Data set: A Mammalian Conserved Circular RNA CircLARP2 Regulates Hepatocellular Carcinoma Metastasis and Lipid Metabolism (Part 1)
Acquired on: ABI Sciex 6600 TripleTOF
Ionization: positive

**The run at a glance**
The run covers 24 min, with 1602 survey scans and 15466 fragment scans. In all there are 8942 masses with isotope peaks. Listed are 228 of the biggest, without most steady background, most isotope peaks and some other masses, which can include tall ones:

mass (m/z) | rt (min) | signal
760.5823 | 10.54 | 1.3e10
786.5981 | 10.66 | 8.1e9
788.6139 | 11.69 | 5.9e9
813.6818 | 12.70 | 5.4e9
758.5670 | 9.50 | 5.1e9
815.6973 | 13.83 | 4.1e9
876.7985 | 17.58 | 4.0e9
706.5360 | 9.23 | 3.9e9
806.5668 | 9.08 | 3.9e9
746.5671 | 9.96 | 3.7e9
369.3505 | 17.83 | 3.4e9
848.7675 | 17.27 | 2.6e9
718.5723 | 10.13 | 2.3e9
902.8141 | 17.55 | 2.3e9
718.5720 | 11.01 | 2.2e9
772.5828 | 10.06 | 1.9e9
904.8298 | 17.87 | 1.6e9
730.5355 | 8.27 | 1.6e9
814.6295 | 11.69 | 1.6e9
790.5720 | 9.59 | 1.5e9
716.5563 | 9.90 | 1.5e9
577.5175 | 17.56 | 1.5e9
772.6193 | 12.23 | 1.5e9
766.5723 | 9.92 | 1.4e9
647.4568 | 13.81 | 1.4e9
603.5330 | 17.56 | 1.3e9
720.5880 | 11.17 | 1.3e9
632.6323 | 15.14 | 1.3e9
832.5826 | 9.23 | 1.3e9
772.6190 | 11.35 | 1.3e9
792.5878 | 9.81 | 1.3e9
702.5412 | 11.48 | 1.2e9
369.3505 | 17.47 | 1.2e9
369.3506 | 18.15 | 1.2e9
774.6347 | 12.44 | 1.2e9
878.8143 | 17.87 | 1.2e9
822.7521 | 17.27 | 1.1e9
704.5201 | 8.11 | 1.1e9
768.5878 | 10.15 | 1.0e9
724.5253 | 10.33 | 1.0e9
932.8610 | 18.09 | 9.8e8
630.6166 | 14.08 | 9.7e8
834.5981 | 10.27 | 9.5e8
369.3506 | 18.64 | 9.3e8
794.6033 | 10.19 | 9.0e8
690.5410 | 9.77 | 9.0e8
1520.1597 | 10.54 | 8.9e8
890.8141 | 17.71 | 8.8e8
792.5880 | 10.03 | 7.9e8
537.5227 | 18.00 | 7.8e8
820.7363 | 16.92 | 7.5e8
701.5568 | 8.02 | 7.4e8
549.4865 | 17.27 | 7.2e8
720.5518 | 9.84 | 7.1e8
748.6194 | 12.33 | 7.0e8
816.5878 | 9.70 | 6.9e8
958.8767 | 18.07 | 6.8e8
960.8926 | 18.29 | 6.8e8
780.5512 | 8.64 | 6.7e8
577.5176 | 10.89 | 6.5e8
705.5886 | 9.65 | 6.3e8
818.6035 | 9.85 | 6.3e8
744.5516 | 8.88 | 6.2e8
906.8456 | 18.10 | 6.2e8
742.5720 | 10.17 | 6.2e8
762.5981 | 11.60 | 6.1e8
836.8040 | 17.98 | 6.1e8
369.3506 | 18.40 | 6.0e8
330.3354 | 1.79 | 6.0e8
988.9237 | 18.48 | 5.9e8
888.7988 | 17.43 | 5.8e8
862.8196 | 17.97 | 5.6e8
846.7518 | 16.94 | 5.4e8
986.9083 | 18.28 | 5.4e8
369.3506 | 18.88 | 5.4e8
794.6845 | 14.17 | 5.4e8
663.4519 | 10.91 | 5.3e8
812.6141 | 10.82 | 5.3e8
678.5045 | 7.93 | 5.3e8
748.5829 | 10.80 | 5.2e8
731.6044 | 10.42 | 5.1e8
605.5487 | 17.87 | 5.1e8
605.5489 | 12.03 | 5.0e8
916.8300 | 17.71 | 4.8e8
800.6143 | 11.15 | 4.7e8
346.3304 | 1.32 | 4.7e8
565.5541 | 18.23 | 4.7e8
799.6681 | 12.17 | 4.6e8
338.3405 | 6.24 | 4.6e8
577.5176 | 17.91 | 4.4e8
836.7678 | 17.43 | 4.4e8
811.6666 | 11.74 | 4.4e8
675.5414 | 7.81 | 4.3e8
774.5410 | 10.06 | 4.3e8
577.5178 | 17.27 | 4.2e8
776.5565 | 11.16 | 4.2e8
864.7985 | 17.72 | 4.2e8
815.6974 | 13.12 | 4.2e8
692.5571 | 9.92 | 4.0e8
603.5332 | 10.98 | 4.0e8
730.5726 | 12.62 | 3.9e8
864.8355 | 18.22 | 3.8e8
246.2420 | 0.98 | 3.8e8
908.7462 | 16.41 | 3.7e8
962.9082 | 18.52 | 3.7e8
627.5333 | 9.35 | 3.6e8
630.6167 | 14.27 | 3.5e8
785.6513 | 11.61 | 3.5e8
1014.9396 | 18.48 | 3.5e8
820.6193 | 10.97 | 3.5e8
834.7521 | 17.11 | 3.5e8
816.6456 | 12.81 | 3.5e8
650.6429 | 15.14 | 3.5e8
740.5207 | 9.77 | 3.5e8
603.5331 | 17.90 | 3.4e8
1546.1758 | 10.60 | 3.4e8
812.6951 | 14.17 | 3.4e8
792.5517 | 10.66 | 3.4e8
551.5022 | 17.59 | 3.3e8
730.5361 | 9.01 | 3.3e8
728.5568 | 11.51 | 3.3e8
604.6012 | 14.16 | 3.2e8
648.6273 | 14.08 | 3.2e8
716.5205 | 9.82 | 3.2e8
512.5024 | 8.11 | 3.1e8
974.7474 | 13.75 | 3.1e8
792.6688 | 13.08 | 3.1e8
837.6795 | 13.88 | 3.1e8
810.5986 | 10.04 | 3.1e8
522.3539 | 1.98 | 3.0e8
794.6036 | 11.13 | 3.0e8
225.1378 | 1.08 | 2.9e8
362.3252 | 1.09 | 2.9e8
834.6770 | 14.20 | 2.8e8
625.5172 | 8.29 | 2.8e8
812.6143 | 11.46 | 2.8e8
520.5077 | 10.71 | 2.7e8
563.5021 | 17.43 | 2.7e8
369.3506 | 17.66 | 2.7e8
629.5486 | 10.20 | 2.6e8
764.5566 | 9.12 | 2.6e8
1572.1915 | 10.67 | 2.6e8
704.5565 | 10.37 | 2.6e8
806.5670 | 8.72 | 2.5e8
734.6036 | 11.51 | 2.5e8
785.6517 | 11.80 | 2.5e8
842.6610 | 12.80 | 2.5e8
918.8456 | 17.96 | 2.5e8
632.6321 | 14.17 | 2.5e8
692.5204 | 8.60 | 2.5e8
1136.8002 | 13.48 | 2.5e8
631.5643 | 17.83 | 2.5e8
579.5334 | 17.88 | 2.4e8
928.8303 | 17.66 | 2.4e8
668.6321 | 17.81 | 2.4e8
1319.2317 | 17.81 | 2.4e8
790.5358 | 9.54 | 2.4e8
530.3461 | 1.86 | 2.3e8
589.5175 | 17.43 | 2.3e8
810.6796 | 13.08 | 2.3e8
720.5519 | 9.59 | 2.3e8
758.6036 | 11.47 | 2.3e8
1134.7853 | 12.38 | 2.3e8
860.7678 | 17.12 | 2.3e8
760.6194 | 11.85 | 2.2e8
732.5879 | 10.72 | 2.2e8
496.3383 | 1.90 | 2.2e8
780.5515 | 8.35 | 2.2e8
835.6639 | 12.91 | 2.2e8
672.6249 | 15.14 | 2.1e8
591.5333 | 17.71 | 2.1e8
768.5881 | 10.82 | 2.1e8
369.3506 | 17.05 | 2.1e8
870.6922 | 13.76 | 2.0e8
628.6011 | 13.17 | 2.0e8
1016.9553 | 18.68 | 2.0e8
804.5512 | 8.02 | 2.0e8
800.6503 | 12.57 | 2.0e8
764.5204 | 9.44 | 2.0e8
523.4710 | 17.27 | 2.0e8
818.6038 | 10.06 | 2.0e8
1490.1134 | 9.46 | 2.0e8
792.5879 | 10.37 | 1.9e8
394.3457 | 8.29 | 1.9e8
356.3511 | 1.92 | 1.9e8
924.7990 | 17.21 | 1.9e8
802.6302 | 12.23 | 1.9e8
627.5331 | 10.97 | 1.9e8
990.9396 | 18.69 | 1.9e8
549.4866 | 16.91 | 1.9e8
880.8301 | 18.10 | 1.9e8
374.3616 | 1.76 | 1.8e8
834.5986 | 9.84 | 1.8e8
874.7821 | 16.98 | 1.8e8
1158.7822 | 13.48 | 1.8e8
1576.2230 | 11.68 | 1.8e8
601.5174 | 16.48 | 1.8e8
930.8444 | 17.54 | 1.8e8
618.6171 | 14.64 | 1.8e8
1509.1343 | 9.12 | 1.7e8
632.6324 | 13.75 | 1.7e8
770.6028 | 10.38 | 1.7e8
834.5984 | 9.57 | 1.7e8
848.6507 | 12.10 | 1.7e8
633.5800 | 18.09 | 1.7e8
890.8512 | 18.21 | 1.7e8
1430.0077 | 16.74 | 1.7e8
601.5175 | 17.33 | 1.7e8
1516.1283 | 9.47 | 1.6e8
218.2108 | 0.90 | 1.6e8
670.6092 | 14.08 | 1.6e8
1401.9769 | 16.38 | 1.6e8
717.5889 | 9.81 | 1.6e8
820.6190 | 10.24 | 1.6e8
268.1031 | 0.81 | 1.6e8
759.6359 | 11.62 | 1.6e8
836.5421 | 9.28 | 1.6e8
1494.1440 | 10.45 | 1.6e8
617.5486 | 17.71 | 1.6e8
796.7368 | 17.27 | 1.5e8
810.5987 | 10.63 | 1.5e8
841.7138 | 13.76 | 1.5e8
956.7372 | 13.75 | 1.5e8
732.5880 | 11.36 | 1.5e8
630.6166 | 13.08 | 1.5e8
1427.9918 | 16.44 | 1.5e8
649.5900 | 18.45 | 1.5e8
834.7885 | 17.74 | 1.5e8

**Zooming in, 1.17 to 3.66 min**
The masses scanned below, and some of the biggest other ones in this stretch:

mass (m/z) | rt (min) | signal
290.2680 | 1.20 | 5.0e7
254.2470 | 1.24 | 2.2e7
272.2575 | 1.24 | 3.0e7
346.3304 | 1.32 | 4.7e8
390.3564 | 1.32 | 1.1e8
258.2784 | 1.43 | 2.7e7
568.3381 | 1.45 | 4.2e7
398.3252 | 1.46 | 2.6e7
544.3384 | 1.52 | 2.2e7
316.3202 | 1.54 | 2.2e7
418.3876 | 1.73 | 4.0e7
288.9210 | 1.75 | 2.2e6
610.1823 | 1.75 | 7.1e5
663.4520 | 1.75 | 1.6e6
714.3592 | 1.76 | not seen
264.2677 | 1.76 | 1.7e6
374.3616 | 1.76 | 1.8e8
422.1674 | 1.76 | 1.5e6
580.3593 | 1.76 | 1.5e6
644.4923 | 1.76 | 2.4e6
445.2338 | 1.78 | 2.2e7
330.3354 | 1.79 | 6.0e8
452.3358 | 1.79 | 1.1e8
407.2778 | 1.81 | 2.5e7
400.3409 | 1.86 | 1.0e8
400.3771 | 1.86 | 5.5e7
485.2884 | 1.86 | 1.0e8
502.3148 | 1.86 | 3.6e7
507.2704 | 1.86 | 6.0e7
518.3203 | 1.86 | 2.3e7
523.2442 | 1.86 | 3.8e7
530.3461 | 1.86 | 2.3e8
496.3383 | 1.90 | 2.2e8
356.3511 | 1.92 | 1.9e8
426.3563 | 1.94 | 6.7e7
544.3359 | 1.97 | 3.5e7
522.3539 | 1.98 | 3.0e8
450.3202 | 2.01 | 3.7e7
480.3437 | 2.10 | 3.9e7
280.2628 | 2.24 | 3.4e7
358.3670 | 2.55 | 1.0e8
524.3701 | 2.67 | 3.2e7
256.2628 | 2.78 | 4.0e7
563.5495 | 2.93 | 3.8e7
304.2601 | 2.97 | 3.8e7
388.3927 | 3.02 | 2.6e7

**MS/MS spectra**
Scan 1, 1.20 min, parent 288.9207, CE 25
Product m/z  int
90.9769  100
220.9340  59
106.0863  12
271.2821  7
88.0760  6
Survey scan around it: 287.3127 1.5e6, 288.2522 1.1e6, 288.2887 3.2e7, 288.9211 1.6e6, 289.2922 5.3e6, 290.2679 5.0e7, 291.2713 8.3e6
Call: Likely inorganic or metal-containing ion. Estimated probability 0.65. The spectrum may be mixed.

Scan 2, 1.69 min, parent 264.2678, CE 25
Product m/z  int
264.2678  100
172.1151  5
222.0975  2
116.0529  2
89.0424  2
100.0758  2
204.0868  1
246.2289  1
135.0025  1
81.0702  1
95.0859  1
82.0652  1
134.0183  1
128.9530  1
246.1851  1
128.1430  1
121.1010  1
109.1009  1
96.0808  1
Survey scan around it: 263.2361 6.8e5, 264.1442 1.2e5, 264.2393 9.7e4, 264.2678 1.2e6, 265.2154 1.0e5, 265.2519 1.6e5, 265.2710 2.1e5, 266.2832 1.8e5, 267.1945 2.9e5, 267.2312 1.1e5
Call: Ion formula C18H34N+; adduct and structure open. This ion alone may not settle the call.

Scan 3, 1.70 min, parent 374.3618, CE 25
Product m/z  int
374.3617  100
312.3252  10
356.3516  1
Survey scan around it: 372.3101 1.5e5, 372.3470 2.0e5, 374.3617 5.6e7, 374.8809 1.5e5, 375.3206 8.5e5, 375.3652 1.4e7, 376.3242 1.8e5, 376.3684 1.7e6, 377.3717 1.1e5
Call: Peaks explained: 356.3516 C22H46NO2+, 312.3252 C20H42NO+. C22H48NO3+; most likely C22H47NO3 as [M+H]+. No structure assigned. Estimated probability 0.96.
Candidates for C22H47NO3 [M+H]+, with the chance of each: 2-[hexadecyl-[2-(2-hydroxyethoxy)ethyl]amino]ethanol, CCCCCCCCCCCCCCCCN(CCO)CCOCCO (41%) | none of these (59%)

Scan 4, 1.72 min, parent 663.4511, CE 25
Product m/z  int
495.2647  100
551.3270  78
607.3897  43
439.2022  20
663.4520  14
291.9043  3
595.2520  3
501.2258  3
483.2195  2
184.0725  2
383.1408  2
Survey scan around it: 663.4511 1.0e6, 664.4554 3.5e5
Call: Fragments: 551.3270 C34H48O4P+, 495.2647 C30H40O4P+. Level 2: Tris(2,4-di-tert-butylphenyl)phosphate | C42H63O4P | [M+H]+ | CC(C)(C)c1ccc(OP(=O)(Oc2ccc(C(C)(C)C)cc2C(C)(C)C)Oc2ccc(C(C)(C)C)cc2C(C)(C)C)c(C(C)(C)C)c1

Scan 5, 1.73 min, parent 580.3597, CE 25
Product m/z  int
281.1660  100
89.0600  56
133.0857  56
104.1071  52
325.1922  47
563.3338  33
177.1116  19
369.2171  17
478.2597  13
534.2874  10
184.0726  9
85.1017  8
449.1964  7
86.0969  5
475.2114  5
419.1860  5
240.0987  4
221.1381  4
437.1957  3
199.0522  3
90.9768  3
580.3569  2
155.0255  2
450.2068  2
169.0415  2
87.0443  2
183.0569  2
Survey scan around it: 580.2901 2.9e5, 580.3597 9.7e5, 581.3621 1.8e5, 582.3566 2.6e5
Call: Fragment formulas: 563.3338 C29H52ClO8+, 281.1660 C17H26ClO+, 85.1017 C6H13+. Best ion formula, uncertain: C29H55ClNO8+. Estimated probability 0.79.

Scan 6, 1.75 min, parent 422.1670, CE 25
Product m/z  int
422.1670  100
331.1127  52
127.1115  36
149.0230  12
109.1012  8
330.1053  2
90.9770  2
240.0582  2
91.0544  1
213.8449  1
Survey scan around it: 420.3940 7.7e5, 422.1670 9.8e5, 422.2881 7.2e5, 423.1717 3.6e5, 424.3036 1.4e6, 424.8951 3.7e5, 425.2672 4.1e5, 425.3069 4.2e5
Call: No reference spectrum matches. Tentative formulas, best first: C16H29N3O8P+ 0.11. Fragments with one fitting formula: 149.0230 C8H5O3+, 127.1115 C8H15O+, 109.1012 C8H13+.

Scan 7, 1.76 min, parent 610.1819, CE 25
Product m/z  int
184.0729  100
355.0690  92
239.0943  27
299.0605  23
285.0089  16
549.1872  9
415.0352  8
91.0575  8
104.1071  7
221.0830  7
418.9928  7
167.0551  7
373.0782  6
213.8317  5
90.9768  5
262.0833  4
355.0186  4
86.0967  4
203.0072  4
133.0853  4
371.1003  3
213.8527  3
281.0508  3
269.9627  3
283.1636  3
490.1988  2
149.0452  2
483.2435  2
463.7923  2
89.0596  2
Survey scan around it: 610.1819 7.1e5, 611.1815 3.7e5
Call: Likely siloxane background ion. Estimated probability 0.95.

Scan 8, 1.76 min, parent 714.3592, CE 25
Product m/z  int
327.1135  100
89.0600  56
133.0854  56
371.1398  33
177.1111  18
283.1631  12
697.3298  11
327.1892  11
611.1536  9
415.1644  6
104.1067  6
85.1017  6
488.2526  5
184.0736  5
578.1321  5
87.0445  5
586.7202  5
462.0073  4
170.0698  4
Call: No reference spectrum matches. No confident formula. Fragments with one fitting formula: 104.1067 C5H14NO+, 89.0600 C4H9O2+, 85.1017 C6H13+.

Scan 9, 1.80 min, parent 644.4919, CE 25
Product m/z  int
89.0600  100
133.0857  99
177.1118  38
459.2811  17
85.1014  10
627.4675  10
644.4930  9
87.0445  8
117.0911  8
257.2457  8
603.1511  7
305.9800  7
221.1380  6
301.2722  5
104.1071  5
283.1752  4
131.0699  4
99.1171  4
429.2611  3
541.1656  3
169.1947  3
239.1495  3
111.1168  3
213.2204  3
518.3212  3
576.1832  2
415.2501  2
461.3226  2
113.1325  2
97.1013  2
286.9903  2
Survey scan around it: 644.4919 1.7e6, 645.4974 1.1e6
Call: Fragment formulas: 133.0857 C6H13O3+, 89.0600 C4H9O2+. Level 3: related to the [M+NH4]+ ion of Polidocanol, CCCCCCCCCCCCOCCOCCOCCOCCOCCOCCOCCOCCOCCO, with +C2H4O (+44.0262 Da). So [M+NH4]+ of C32H66O11. Treat the relationship as a lead only.

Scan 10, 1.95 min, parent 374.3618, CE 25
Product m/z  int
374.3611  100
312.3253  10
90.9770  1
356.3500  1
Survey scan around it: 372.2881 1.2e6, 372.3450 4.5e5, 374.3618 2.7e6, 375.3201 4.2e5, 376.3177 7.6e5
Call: Ion formula C22H48NO3+; adduct and structure open. Estimated probability 0.96.

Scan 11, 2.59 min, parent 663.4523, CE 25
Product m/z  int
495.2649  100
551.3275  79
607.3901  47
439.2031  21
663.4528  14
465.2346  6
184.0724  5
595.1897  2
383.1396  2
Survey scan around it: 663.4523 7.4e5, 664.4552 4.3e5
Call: Assigned product ions: 551.3275 C34H48O4P+, 495.2649 C30H40O4P+. [M+H]+ of Tris(2,4-di-tert-butylphenyl)phosphate (C42H63O4P); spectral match. CC(C)(C)c1ccc(OP(=O)(Oc2ccc(C(C)(C)C)cc2C(C)(C)C)Oc2ccc(C(C)(C)C)cc2C(C)(C)C)c(C(C)(C)C)c1

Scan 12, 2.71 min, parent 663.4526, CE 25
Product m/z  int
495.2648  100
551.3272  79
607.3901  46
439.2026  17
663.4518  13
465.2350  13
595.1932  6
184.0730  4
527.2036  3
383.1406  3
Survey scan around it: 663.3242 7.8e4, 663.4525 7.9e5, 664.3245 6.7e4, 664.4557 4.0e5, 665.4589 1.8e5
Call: Losses: C4H8 (butene) to 607.3901. Putatively Tris(2,4-di-tert-butylphenyl)phosphate (C42H63O4P, [M+H]+): CC(C)(C)c1ccc(OP(=O)(Oc2ccc(C(C)(C)C)cc2C(C)(C)C)Oc2ccc(C(C)(C)C)cc2C(C)(C)C)c(C(C)(C)C)c1. Belongs to Organic acids and derivatives > Organic phosphoric acids and derivatives.

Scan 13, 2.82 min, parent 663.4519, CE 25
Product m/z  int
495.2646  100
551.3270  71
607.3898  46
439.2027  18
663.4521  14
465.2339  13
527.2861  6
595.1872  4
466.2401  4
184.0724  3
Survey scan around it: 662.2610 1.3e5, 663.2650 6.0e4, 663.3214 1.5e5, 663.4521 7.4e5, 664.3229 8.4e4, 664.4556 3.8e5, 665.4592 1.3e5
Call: Fragment formulas: 607.3898 C38H56O4P+, 551.3270 C34H48O4P+, 495.2646 C30H40O4P+, 439.2027 C26H32O4P+. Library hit: Tris(2,4-di-tert-butylphenyl)phosphate; C42H63O4P; [M+H]+; CC(C)(C)c1ccc(OP(=O)(Oc2ccc(C(C)(C)C)cc2C(C)(C)C)Oc2ccc(C(C)(C)C)cc2C(C)(C)C)c(C(C)(C)C)c1.

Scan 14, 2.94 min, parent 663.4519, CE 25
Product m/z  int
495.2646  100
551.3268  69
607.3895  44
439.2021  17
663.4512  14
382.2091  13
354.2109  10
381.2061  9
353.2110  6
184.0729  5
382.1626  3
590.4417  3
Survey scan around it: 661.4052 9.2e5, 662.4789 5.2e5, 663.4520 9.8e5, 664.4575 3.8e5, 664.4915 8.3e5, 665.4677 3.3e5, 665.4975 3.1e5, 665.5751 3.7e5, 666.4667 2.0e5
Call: Assigned product ions: 607.3895 C38H56O4P+, 495.2646 C30H40O4P+. Tris(2,4-di-tert-butylphenyl)phosphate, C42H63O4P, [M+H]+, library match (level 2). SMILES CC(C)(C)c1ccc(OP(=O)(Oc2ccc(C(C)(C)C)cc2C(C)(C)C)Oc2ccc(C(C)(C)C)cc2C(C)(C)C)c(C(C)(C)C)c1

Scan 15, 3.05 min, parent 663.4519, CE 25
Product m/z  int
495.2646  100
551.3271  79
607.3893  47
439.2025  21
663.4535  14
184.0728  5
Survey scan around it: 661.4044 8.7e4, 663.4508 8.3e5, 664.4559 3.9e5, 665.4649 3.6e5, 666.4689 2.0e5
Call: The precursor loses C4H8 (butene) to 607.3893. [M+H]+, C42H63O4P, CC(C)(C)c1ccc(OP(=O)(Oc2ccc(C(C)(C)C)cc2C(C)(C)C)Oc2ccc(C(C)(C)C)cc2C(C)(C)C)c(C(C)(C)C)c1, Tris(2,4-di-tert-butylphenyl)phosphate [level 2]

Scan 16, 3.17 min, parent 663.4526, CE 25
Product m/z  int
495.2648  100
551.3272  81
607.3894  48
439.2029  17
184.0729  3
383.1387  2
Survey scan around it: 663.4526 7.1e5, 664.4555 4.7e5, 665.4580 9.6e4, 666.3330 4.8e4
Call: Putatively Tris(2,4-di-tert-butylphenyl)phosphate (C42H63O4P, [M+H]+): CC(C)(C)c1ccc(OP(=O)(Oc2ccc(C(C)(C)C)cc2C(C)(C)C)Oc2ccc(C(C)(C)C)cc2C(C)(C)C)c(C(C)(C)C)c1. (Organic acids and derivatives / Organic phosphoric acids and derivatives)

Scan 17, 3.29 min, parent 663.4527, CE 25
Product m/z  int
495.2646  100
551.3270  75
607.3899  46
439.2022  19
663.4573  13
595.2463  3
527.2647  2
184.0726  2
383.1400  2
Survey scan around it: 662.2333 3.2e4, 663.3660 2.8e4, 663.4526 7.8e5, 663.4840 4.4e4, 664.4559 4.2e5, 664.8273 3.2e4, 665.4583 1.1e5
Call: The precursor loses C4H8 (butene) to 607.3899. [M+H]+ of Tris(2,4-di-tert-butylphenyl)phosphate (C42H63O4P); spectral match. CC(C)(C)c1ccc(OP(=O)(Oc2ccc(C(C)(C)C)cc2C(C)(C)C)Oc2ccc(C(C)(C)C)cc2C(C)(C)C)c(C(C)(C)C)c1

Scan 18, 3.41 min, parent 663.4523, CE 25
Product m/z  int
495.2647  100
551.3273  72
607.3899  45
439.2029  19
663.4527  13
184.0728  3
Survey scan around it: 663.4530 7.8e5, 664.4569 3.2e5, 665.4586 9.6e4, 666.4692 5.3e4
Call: The precursor loses C4H8 (butene) to 607.3899. [M+H]+ of Tris(2,4-di-tert-butylphenyl)phosphate (C42H63O4P); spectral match. CC(C)(C)c1ccc(OP(=O)(Oc2ccc(C(C)(C)C)cc2C(C)(C)C)Oc2ccc(C(C)(C)C)cc2C(C)(C)C)c(C(C)(C)C)c1. Class: Organic phosphoric acids and derivatives.

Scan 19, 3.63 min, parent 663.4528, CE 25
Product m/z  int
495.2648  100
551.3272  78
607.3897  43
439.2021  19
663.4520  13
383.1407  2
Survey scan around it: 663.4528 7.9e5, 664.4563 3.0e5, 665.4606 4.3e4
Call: Peaks explained: 551.3272 C34H48O4P+, 495.2648 C30H40O4P+. [M+H]+, C42H63O4P, CC(C)(C)c1ccc(OP(=O)(Oc2ccc(C(C)(C)C)cc2C(C)(C)C)Oc2ccc(C(C)(C)C)cc2C(C)(C)C)c(C(C)(C)C)c1, Tris(2,4-di-tert-butylphenyl)phosphate [level 2]. (Organic phosphoric acids and derivatives)

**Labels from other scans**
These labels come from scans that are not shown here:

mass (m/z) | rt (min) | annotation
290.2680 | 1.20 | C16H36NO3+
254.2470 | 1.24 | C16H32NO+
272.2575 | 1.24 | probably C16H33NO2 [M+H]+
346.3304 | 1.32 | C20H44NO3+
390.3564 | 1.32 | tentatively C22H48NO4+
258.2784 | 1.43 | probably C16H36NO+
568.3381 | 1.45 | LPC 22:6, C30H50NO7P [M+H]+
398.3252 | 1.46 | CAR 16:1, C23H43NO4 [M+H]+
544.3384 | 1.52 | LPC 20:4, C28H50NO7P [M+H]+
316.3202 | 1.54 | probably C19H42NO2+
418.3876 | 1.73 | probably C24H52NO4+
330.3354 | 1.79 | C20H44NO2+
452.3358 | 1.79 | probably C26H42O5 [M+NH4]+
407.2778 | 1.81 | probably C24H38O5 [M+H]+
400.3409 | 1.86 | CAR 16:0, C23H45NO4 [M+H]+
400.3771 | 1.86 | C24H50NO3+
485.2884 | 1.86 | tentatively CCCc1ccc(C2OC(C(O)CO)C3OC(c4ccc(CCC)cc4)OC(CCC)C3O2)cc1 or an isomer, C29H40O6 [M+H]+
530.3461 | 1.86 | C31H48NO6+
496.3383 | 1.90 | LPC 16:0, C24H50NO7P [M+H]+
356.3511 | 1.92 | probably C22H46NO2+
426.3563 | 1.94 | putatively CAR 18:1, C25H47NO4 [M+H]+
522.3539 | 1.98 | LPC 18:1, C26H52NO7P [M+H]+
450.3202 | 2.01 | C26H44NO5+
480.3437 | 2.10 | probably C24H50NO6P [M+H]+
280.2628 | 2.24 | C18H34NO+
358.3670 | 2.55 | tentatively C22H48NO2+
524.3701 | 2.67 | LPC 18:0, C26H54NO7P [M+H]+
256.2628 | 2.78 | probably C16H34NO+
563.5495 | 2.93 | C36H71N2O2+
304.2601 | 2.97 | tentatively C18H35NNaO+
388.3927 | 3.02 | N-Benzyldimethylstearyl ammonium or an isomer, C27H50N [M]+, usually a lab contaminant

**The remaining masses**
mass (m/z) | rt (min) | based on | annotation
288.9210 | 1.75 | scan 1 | probably an inorganic or metal-containing ion
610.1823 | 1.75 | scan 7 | probably a siloxane background ion
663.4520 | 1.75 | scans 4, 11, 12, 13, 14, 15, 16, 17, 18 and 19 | putatively Tris(2,4-di-tert-butylphenyl)phosphate, C42H63O4P [M+H]+, usually a lab contaminant
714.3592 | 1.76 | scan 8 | no label
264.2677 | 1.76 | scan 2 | probably C18H34N+
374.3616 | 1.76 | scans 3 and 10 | probably C22H47NO3 [M+H]+
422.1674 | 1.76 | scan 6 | no label
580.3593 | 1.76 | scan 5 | tentatively C29H55ClNO8+
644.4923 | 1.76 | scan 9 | probably C32H66O11 [M+NH4]+
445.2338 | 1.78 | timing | probably [M+K]+ of the molecule that gives 407.2778 (C24H38O5)
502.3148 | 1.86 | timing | probably [M+NH4]+ of the molecule that gives 485.2884 (C29H40O6)
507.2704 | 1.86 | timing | probably [M+Na]+ of the molecule that gives 485.2884 (C29H40O6)
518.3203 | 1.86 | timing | probably [M+Na]+ of the molecule that gives 496.3383 (LPC 16:0)
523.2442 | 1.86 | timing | probably [M+K]+ of the molecule that gives 485.2884 (C29H40O6)
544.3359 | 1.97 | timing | probably [M+Na]+ of the molecule that gives 522.3539 (LPC 18:1)

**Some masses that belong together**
- At 1.81 min, 2 masses probably come from one molecule, C24H38O5: 407.2778 [M+H]+ and 445.2338 [M+K]+.
- At 1.86 min, 4 masses probably come from one molecule, tentatively CCCc1ccc(C2OC(C(O)CO)C3OC(c4ccc(CCC)cc4)OC(CCC)C3O2)cc1 or an isomer (C29H40O6): 485.2884 [M+H]+, 507.2704 [M+Na]+, 502.3148 [M+NH4]+ and 523.2442 [M+K]+.
- At 1.90 min, 2 masses probably come from one molecule, LPC 16:0 (C24H50NO7P): 496.3383 [M+H]+ and 518.3203 [M+Na]+.
- At 1.98 min, 2 masses probably come from one molecule, LPC 18:1 (C26H52NO7P): 522.3539 [M+H]+ and 544.3359 [M+Na]+.